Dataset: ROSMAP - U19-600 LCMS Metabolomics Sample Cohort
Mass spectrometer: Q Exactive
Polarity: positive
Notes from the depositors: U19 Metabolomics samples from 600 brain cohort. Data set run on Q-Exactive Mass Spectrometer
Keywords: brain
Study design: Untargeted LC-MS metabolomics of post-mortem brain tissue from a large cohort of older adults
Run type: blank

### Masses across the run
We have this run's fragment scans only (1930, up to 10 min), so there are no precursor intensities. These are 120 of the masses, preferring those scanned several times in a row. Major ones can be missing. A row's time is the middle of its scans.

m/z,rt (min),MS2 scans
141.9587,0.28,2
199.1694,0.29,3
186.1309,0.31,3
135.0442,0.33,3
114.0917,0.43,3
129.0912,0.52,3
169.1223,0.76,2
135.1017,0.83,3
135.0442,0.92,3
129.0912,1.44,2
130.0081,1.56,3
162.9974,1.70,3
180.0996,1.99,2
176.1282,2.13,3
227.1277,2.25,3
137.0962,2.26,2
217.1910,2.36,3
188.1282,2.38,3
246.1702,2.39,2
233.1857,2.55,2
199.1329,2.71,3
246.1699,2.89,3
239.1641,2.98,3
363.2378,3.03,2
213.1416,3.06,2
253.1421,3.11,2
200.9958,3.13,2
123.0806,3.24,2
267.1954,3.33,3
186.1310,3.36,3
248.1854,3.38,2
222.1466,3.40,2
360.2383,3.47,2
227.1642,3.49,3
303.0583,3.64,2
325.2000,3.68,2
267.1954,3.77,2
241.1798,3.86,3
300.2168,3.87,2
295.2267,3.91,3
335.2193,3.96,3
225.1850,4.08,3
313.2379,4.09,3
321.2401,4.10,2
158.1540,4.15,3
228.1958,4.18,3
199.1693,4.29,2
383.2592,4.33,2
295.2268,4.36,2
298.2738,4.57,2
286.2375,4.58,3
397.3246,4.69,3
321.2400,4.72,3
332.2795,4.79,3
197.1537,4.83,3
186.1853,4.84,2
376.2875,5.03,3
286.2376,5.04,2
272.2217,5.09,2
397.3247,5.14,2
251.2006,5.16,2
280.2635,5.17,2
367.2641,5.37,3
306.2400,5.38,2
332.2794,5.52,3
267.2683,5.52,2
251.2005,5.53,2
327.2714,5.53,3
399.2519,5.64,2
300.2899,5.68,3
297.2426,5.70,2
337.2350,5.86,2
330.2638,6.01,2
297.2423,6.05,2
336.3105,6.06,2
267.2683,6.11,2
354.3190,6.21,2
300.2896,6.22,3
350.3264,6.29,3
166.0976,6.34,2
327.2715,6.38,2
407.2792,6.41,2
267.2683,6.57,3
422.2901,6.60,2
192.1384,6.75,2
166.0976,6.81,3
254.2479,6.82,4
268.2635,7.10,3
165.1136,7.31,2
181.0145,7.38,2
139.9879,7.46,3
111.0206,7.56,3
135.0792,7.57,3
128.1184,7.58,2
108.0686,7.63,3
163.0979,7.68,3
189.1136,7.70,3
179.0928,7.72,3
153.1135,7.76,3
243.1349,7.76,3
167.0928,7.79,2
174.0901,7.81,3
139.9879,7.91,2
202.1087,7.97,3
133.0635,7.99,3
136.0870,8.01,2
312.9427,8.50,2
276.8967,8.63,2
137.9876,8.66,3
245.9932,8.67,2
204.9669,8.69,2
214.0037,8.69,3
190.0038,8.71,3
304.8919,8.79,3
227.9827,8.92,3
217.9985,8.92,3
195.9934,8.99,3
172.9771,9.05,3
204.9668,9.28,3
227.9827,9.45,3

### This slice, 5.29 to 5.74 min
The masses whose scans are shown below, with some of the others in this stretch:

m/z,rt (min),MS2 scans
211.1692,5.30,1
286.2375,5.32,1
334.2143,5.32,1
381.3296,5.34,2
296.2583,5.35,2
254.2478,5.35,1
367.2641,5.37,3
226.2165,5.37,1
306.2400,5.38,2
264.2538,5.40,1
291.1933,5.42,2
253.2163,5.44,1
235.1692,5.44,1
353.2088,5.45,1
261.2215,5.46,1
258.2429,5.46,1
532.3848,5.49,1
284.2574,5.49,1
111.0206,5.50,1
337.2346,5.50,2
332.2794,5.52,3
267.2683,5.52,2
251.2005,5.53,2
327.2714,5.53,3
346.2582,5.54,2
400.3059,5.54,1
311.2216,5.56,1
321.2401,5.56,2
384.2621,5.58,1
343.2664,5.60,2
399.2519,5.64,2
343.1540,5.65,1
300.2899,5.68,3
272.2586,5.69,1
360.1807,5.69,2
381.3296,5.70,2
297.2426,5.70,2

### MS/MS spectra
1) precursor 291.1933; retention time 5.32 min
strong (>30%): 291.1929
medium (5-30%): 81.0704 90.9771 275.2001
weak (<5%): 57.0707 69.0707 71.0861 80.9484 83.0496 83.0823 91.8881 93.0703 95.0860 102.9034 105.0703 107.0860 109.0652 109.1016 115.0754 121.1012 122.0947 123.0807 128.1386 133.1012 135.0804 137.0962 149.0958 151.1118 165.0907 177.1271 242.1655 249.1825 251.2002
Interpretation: Likely formula C16H28O3 ([M+Na]+, ion C16H28NaO3+). Another ion of the same compound would help confirm this.
Annotated peaks:
57.0707 C4H9+
69.0707 C5H9+
71.0861 C5H11+
81.0704 C6H9+
83.0496 C5H7O+
93.0703 C7H9+
95.0860 C7H11+
105.0703 C8H9+
107.0860 C8H11+
109.0652 C7H9O+
109.1016 C8H13+
115.0754 C6H11O2+
121.1012 C9H13+
123.0807 C8H11O+
133.1012 C10H13+
135.0804 C9H11O+
137.0962 C9H13O+
149.0958 C10H13O+
151.1118 C10H15O+
165.0907 C10H13O2+
177.1271 C12H17O+
249.1825 C14H26NaO2+ (C2H2O lost)
291.1929 C16H28NaO3+ precursor

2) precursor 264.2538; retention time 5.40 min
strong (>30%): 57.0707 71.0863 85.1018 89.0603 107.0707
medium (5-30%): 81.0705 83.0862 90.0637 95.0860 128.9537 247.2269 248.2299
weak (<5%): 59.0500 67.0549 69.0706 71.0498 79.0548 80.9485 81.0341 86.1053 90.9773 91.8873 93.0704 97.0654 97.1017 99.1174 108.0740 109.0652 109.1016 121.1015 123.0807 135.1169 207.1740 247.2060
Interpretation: Likely formula C14H30O3 ([M+NH4]+, ion C14H34NO3+).
Annotated peaks:
57.0707 C4H9+
59.0500 C3H7O+
67.0549 C5H7+
71.0863 C5H11+
81.0705 C6H9+
83.0862 C6H11+
85.1018 C6H13+
93.0704 C7H9+
95.0860 C7H11+
107.0707 C4H11O3+
109.1016 C8H13+
121.1015 C9H13+
247.2269 C14H31O3+ (NH3 lost)
Chance of each structure for C14H30O3 [M+NH4]+:
24% 2-(2-decoxyethoxy)ethanol, CCCCCCCCCCOCCOCCO
8% 2-[2-(8-methylnonoxy)ethoxy]ethanol, CC(C)CCCCCCCOCCOCCO
4% 2-[2-(7-methylnonoxy)ethoxy]ethanol, CCC(C)CCCCCCOCCOCCO
64% not listed

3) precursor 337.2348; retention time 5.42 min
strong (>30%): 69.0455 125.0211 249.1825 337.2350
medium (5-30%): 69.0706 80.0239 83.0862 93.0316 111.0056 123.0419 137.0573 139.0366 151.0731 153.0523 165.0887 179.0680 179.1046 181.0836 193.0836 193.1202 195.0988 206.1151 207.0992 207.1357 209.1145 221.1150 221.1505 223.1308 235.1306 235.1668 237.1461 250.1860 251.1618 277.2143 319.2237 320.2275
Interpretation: Likely formula C18H34O4 ([M+Na]+, ion C18H34NaO4+). Another ion of the same compound would help confirm this.
Annotated peaks:
69.0706 C5H9+
83.0862 C6H11+
93.0316 C4H6NaO+
111.0056 C3H4NaO3+
123.0419 C5H8NaO2+
125.0211 C4H6NaO3+
137.0573 C6H10NaO2+
139.0366 C5H8NaO3+
151.0731 C7H12NaO2+
153.0523 C6H10NaO3+
165.0887 C8H14NaO2+
179.0680 C8H12NaO3+
179.1046 C9H16NaO2+
181.0836 C8H14NaO3+
193.0836 C9H14NaO3+
193.1202 C10H18NaO2+
207.0992 C10H16NaO3+
207.1357 C11H20NaO2+
209.1145 C10H18NaO3+
221.1150 C11H18NaO3+
223.1308 C11H20NaO3+
235.1306 C12H20NaO3+
235.1668 C13H24NaO2+
237.1461 C12H22NaO3+
249.1825 C14H26NaO2+ (C4H8O2 lost)
251.1618 C13H24NaO3+ (C5H10O lost)
277.2143 C16H30NaO2+ (C2H4O2 lost)
337.2350 C18H34NaO4+ precursor

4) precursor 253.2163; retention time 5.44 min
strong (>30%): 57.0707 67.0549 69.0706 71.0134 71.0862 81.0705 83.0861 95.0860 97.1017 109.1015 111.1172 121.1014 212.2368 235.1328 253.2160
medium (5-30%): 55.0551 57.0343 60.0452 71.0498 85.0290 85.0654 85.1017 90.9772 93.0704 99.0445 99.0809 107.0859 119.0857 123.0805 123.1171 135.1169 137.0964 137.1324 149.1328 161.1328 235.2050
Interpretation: Ion formula C16H29O2+; adduct and structure open. Likely class: Fatty Acyls.
Annotated peaks:
55.0551 C4H7+
57.0343 C3H5O+
57.0707 C4H9+
67.0549 C5H7+
69.0706 C5H9+
71.0134 C3H3O2+
71.0498 C4H7O+
71.0862 C5H11+
81.0705 C6H9+
83.0861 C6H11+
85.0290 C4H5O2+
85.0654 C5H9O+
85.1017 C6H13+
93.0704 C7H9+
95.0860 C7H11+
97.1017 C7H13+
99.0445 C5H7O2+
99.0809 C6H11O+
107.0859 C8H11+
109.1015 C8H13+
111.1172 C8H15+
119.0857 C9H11+
121.1014 C9H13+
123.0805 C8H11O+
123.1171 C9H15+
135.1169 C10H15+
137.0964 C9H13O+
137.1324 C10H17+
149.1328 C11H17+
253.2160 C16H29O2+ precursor

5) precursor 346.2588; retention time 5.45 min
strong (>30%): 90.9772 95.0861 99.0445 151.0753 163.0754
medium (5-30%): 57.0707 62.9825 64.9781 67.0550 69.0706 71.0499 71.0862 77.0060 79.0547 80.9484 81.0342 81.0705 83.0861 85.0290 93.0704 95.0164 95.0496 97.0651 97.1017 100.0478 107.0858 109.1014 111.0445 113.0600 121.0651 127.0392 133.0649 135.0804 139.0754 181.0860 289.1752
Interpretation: Tentative composition C18H36NO5+. The call may need more than this one scan.
Annotated peaks:
57.0707 C4H9+
67.0550 C5H7+
69.0706 C5H9+
71.0499 C4H7O+
71.0862 C5H11+
79.0547 C6H7+
81.0342 C5H5O+
81.0705 C6H9+
83.0861 C6H11+
85.0290 C4H5O2+
93.0704 C7H9+
95.0496 C6H7O+
95.0861 C7H11+
97.0651 C6H9O+
97.1017 C7H13+
99.0445 C5H7O2+
107.0858 C8H11+
109.1014 C8H13+
111.0445 C6H7O2+
113.0600 C6H9O2+
121.0651 C8H9O+
127.0392 C6H7O3+
133.0649 C9H9O+
135.0804 C9H11O+
139.0754 C8H11O2+
151.0753 C9H11O2+
163.0754 C10H11O2+
181.0860 C10H13O3+

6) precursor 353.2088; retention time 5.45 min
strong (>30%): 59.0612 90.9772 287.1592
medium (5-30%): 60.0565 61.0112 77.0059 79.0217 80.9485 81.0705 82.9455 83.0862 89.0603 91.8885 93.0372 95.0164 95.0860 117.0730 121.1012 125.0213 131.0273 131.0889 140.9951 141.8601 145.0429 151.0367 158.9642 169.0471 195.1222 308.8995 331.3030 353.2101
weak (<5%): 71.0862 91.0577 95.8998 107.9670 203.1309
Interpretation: Appears at about the same time as scan 3, and the two masses fit one molecule, C18H34O4, as [M+Na]+ there and [M+K]+ here. The ion is then C18H34KO4+.

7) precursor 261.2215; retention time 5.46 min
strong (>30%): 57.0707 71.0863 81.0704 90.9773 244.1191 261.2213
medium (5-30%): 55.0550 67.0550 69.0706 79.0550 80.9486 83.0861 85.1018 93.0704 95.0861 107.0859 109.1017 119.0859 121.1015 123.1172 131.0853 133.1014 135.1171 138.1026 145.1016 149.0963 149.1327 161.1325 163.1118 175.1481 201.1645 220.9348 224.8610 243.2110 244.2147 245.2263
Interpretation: Ion formula C18H29O+; adduct and structure open.
Annotated peaks:
55.0550 C4H7+
57.0707 C4H9+
67.0550 C5H7+
69.0706 C5H9+
71.0863 C5H11+
79.0550 C6H7+
81.0704 C6H9+
83.0861 C6H11+
85.1018 C6H13+
93.0704 C7H9+
95.0861 C7H11+
107.0859 C8H11+
109.1017 C8H13+
119.0859 C9H11+
121.1015 C9H13+
123.1172 C9H15+
131.0853 C10H11+
133.1014 C10H13+
135.1171 C10H15+
145.1016 C11H13+
149.0963 C10H13O+
149.1327 C11H17+
161.1325 C12H17+
163.1118 C11H15O+ (C7H14 lost)
175.1481 C13H19+ (C5H10O lost)
201.1645 C15H21+ (C3H8O lost)
243.2110 C18H27+ (H2O lost)
261.2213 C18H29O+ precursor

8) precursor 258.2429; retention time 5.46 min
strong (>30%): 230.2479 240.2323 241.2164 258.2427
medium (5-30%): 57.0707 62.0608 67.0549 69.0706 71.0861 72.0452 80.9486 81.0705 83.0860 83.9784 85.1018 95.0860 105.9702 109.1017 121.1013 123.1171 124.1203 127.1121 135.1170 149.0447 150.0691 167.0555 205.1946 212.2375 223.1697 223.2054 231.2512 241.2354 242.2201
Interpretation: Ion formula C15H32NO2+; adduct and structure open.
Annotated peaks:
57.0707 C4H9+
62.0608 C2H8NO+
67.0549 C5H7+
69.0706 C5H9+
71.0861 C5H11+
72.0452 C3H6NO+
81.0705 C6H9+
83.0860 C6H11+
85.1018 C6H13+
95.0860 C7H11+
109.1017 C8H13+
121.1013 C9H13+
123.1171 C9H15+
127.1121 C8H15O+
135.1170 C10H15+
212.2375 C14H30N+ (CH2O2 lost)
223.2054 C15H27O+ (H2O + NH3 lost)
230.2479 C14H32NO+ (CO lost)
240.2323 C15H30NO+ (H2O lost)
241.2164 C15H29O2+ (NH3 lost)
258.2427 C15H32NO2+ precursor

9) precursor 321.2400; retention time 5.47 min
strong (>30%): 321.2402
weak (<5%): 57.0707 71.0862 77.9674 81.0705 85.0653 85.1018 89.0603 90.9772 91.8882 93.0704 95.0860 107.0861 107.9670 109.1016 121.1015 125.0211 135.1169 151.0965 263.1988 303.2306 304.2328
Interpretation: Likely formula C18H34O3 ([M+Na]+, ion C18H34NaO3+).
Annotated peaks:
57.0707 C4H9+
71.0862 C5H11+
81.0705 C6H9+
85.0653 C5H9O+
85.1018 C6H13+
93.0704 C7H9+
95.0860 C7H11+
107.0861 C8H11+
109.1016 C8H13+
121.1015 C9H13+
125.0211 C4H6NaO3+
135.1169 C10H15+
263.1988 C15H28NaO2+ (C3H6O lost)
303.2306 C18H32NaO2+ (H2O lost)
321.2402 C18H34NaO3+ precursor

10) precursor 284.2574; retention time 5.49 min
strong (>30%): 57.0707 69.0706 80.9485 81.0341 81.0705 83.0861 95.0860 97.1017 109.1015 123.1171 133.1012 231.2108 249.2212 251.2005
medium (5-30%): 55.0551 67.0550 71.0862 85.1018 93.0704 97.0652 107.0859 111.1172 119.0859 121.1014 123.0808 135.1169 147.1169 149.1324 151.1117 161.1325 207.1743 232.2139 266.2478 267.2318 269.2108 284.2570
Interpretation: Ion formula C17H34NO2+; adduct and structure open.
Annotated peaks:
55.0551 C4H7+
57.0707 C4H9+
67.0550 C5H7+
69.0706 C5H9+
71.0862 C5H11+
81.0341 C5H5O+
81.0705 C6H9+
83.0861 C6H11+
85.1018 C6H13+
93.0704 C7H9+
95.0860 C7H11+
97.0652 C6H9O+
97.1017 C7H13+
107.0859 C8H11+
109.1015 C8H13+
111.1172 C8H15+
119.0859 C9H11+
121.1014 C9H13+
123.0808 C8H11O+
123.1171 C9H15+
133.1012 C10H13+
135.1169 C10H15+
147.1169 C11H15+
149.1324 C11H17+
151.1117 C10H15O+
207.1743 C14H23O+
231.2108 C17H27+ (2 H2O + NH3 lost)
249.2212 C17H29O+ (H2O + NH3 lost)
266.2478 C17H32NO+ (H2O lost)
267.2318 C17H31O2+ (NH3 lost)
284.2570 C17H34NO2+ precursor

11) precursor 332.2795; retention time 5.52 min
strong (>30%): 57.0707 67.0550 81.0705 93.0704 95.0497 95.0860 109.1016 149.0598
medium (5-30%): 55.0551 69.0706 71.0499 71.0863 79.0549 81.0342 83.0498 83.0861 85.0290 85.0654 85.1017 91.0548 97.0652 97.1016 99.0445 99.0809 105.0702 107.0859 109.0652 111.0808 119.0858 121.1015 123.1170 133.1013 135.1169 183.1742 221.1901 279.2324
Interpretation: Appears at about the same time as scan 3, and the two masses fit one molecule, C18H34O4, as [M+Na]+ there and [M+NH4]+ here. So this ion is probably C18H38NO4+.
Annotated peaks:
55.0551 C4H7+
57.0707 C4H9+
67.0550 C5H7+
69.0706 C5H9+
71.0499 C4H7O+
71.0863 C5H11+
79.0549 C6H7+
81.0342 C5H5O+
81.0705 C6H9+
83.0498 C5H7O+
83.0861 C6H11+
85.0290 C4H5O2+
85.0654 C5H9O+
85.1017 C6H13+
91.0548 C7H7+
93.0704 C7H9+
95.0497 C6H7O+
95.0860 C7H11+
97.0652 C6H9O+
97.1016 C7H13+
99.0445 C5H7O2+
99.0809 C6H11O+
105.0702 C8H9+
107.0859 C8H11+
109.0652 C7H9O+
109.1016 C8H13+
111.0808 C7H11O+
119.0858 C9H11+
121.1015 C9H13+
123.1170 C9H15+
133.1013 C10H13+
135.1169 C10H15+
183.1742 C12H23O+
221.1901 C15H25O+
279.2324 C18H31O2+ (2 H2O + NH3 lost)

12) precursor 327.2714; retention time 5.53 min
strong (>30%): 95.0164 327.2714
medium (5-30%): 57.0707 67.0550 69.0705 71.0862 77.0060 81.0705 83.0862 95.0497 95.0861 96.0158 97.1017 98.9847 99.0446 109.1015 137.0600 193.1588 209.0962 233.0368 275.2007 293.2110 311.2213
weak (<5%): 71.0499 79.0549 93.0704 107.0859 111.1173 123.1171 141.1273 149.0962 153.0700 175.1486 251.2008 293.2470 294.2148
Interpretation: By mass alone: 109.1015 C8H13+, 99.0446 C5H7O2+, 97.1017 C7H13+, 95.0861 C7H11+, 95.0497 C6H7O+, 83.0862 C6H11+, 81.0705 C6H9+, 71.0862 C5H11+, 69.0705 C5H9+. No confident formula. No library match.

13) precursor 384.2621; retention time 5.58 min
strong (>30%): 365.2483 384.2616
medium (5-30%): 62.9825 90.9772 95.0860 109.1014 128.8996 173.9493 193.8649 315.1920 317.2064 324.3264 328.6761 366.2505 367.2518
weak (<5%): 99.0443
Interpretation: By mass alone: 109.1014 C8H13+, 99.0443 C5H7O2+, 95.0860 C7H11+. No confident formula. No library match.

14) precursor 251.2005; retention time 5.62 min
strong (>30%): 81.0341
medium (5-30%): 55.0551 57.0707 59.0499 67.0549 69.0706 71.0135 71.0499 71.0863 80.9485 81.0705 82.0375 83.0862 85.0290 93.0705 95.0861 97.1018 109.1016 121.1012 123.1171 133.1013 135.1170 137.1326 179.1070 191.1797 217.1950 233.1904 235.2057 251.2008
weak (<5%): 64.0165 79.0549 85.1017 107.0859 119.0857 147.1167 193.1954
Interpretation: Ion formula C16H27O2+; adduct and structure open.
Annotated peaks:
55.0551 C4H7+
57.0707 C4H9+
59.0499 C3H7O+
67.0549 C5H7+
69.0706 C5H9+
71.0135 C3H3O2+
71.0499 C4H7O+
71.0863 C5H11+
79.0549 C6H7+
81.0341 C5H5O+
81.0705 C6H9+
83.0862 C6H11+
85.0290 C4H5O2+
93.0705 C7H9+
95.0861 C7H11+
97.1018 C7H13+
107.0859 C8H11+
109.1016 C8H13+
119.0857 C9H11+
121.1012 C9H13+
123.1171 C9H15+
133.1013 C10H13+
135.1170 C10H15+
137.1326 C10H17+
147.1167 C11H15+
179.1070 C11H15O2+ (C5H12 lost)
191.1797 C14H23+ (C2H4O2 lost)
193.1954 C14H25+ (C2H2O2 lost)
233.1904 C16H25O+ (H2O lost)
251.2008 C16H27O2+ precursor

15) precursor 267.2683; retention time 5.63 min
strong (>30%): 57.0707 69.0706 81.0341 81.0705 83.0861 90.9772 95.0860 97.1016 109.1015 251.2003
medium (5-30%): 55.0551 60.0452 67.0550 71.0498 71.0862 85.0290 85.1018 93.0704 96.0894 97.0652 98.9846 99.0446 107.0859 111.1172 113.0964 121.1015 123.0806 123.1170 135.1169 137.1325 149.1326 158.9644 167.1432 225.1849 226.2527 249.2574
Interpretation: A weak lead: FOH 18:2, C18H34O, [M+H]+.
Annotated peaks:
55.0551 C4H7+
57.0707 C4H9+
67.0550 C5H7+
69.0706 C5H9+
71.0498 C4H7O+
71.0862 C5H11+
81.0705 C6H9+
83.0861 C6H11+
85.1018 C6H13+
93.0704 C7H9+
95.0860 C7H11+
97.0652 C6H9O+
97.1016 C7H13+
107.0859 C8H11+
109.1015 C8H13+
111.1172 C8H15+
113.0964 C7H13O+
121.1015 C9H13+
123.1170 C9H15+
135.1169 C10H15+
137.1325 C10H17+
167.1432 C11H19O+

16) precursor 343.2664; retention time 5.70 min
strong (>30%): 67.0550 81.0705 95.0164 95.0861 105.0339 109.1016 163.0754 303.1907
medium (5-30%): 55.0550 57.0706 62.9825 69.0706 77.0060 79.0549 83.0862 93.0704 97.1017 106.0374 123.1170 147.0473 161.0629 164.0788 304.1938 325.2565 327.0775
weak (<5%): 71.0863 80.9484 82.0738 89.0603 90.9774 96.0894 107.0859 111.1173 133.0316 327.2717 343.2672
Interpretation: By mass alone: 123.1170 C9H15+, 109.1016 C8H13+, 97.1017 C7H13+, 95.0861 C7H11+, 93.0704 C7H9+, 83.0862 C6H11+, 81.0705 C6H9+, 79.0549 C6H7+, 69.0706 C5H9+. Formula candidates: C20H39O2S+, score 0.47. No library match.

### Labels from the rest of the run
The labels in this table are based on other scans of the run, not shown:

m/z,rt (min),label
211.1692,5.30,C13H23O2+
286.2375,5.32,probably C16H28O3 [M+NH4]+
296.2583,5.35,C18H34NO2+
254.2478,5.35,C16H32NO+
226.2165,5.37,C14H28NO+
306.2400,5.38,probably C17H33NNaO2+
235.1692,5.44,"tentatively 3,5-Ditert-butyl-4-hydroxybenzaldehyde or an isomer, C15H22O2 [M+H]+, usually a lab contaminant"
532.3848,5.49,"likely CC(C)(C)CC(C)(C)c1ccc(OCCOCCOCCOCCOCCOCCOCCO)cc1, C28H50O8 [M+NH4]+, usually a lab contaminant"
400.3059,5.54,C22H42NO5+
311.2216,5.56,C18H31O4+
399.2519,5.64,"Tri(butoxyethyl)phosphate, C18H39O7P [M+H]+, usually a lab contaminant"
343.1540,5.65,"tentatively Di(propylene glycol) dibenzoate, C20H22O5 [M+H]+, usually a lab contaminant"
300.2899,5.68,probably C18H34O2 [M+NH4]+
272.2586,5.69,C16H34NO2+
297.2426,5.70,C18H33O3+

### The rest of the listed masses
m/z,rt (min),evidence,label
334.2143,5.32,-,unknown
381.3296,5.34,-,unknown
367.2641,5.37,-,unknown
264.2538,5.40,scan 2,probably C14H30O3 [M+NH4]+
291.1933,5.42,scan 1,probably C16H28O3 [M+Na]+
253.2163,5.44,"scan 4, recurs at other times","C16H29O2+ (perhaps background, or a peak's tail)"
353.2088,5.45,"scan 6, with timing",probably [M+K]+ of the molecule that gives 332.2794 (C18H34O4)
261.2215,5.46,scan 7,C18H29O+
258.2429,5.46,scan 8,C15H32NO2+
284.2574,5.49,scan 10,C17H34NO2+
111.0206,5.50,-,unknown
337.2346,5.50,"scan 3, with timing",probably [M+Na]+ of the molecule that gives 332.2794 (C18H34O4)
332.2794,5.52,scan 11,probably C18H34O4 [M+NH4]+
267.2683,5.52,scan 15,"tentatively FOH 18:2, C18H34O [M+H]+"
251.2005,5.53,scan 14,C16H27O2+
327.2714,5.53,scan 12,unknown
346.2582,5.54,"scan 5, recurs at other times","tentatively C18H36NO5+ (perhaps background, or a peak's tail)"
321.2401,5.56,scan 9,probably C18H34O3 [M+Na]+
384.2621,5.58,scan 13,unknown
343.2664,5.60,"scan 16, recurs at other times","unknown (perhaps background, or a peak's tail)"
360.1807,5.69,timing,"probably [M+NH4]+ of the molecule that gives 343.1540 (tentatively Di(propylene glycol) dibenzoate), usually a lab contaminant"
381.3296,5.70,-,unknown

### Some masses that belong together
- At 5.52 min, 3 masses probably come from one molecule, C18H34O4: 332.2794 [M+NH4]+, 337.2346 [M+Na]+ and 353.2088 [M+K]+.
- At 5.65 min, 2 masses probably come from one molecule, tentatively Di(propylene glycol) dibenzoate (C20H22O5), usually a lab contaminant: 343.1540 [M+H]+ and 360.1807 [M+NH4]+.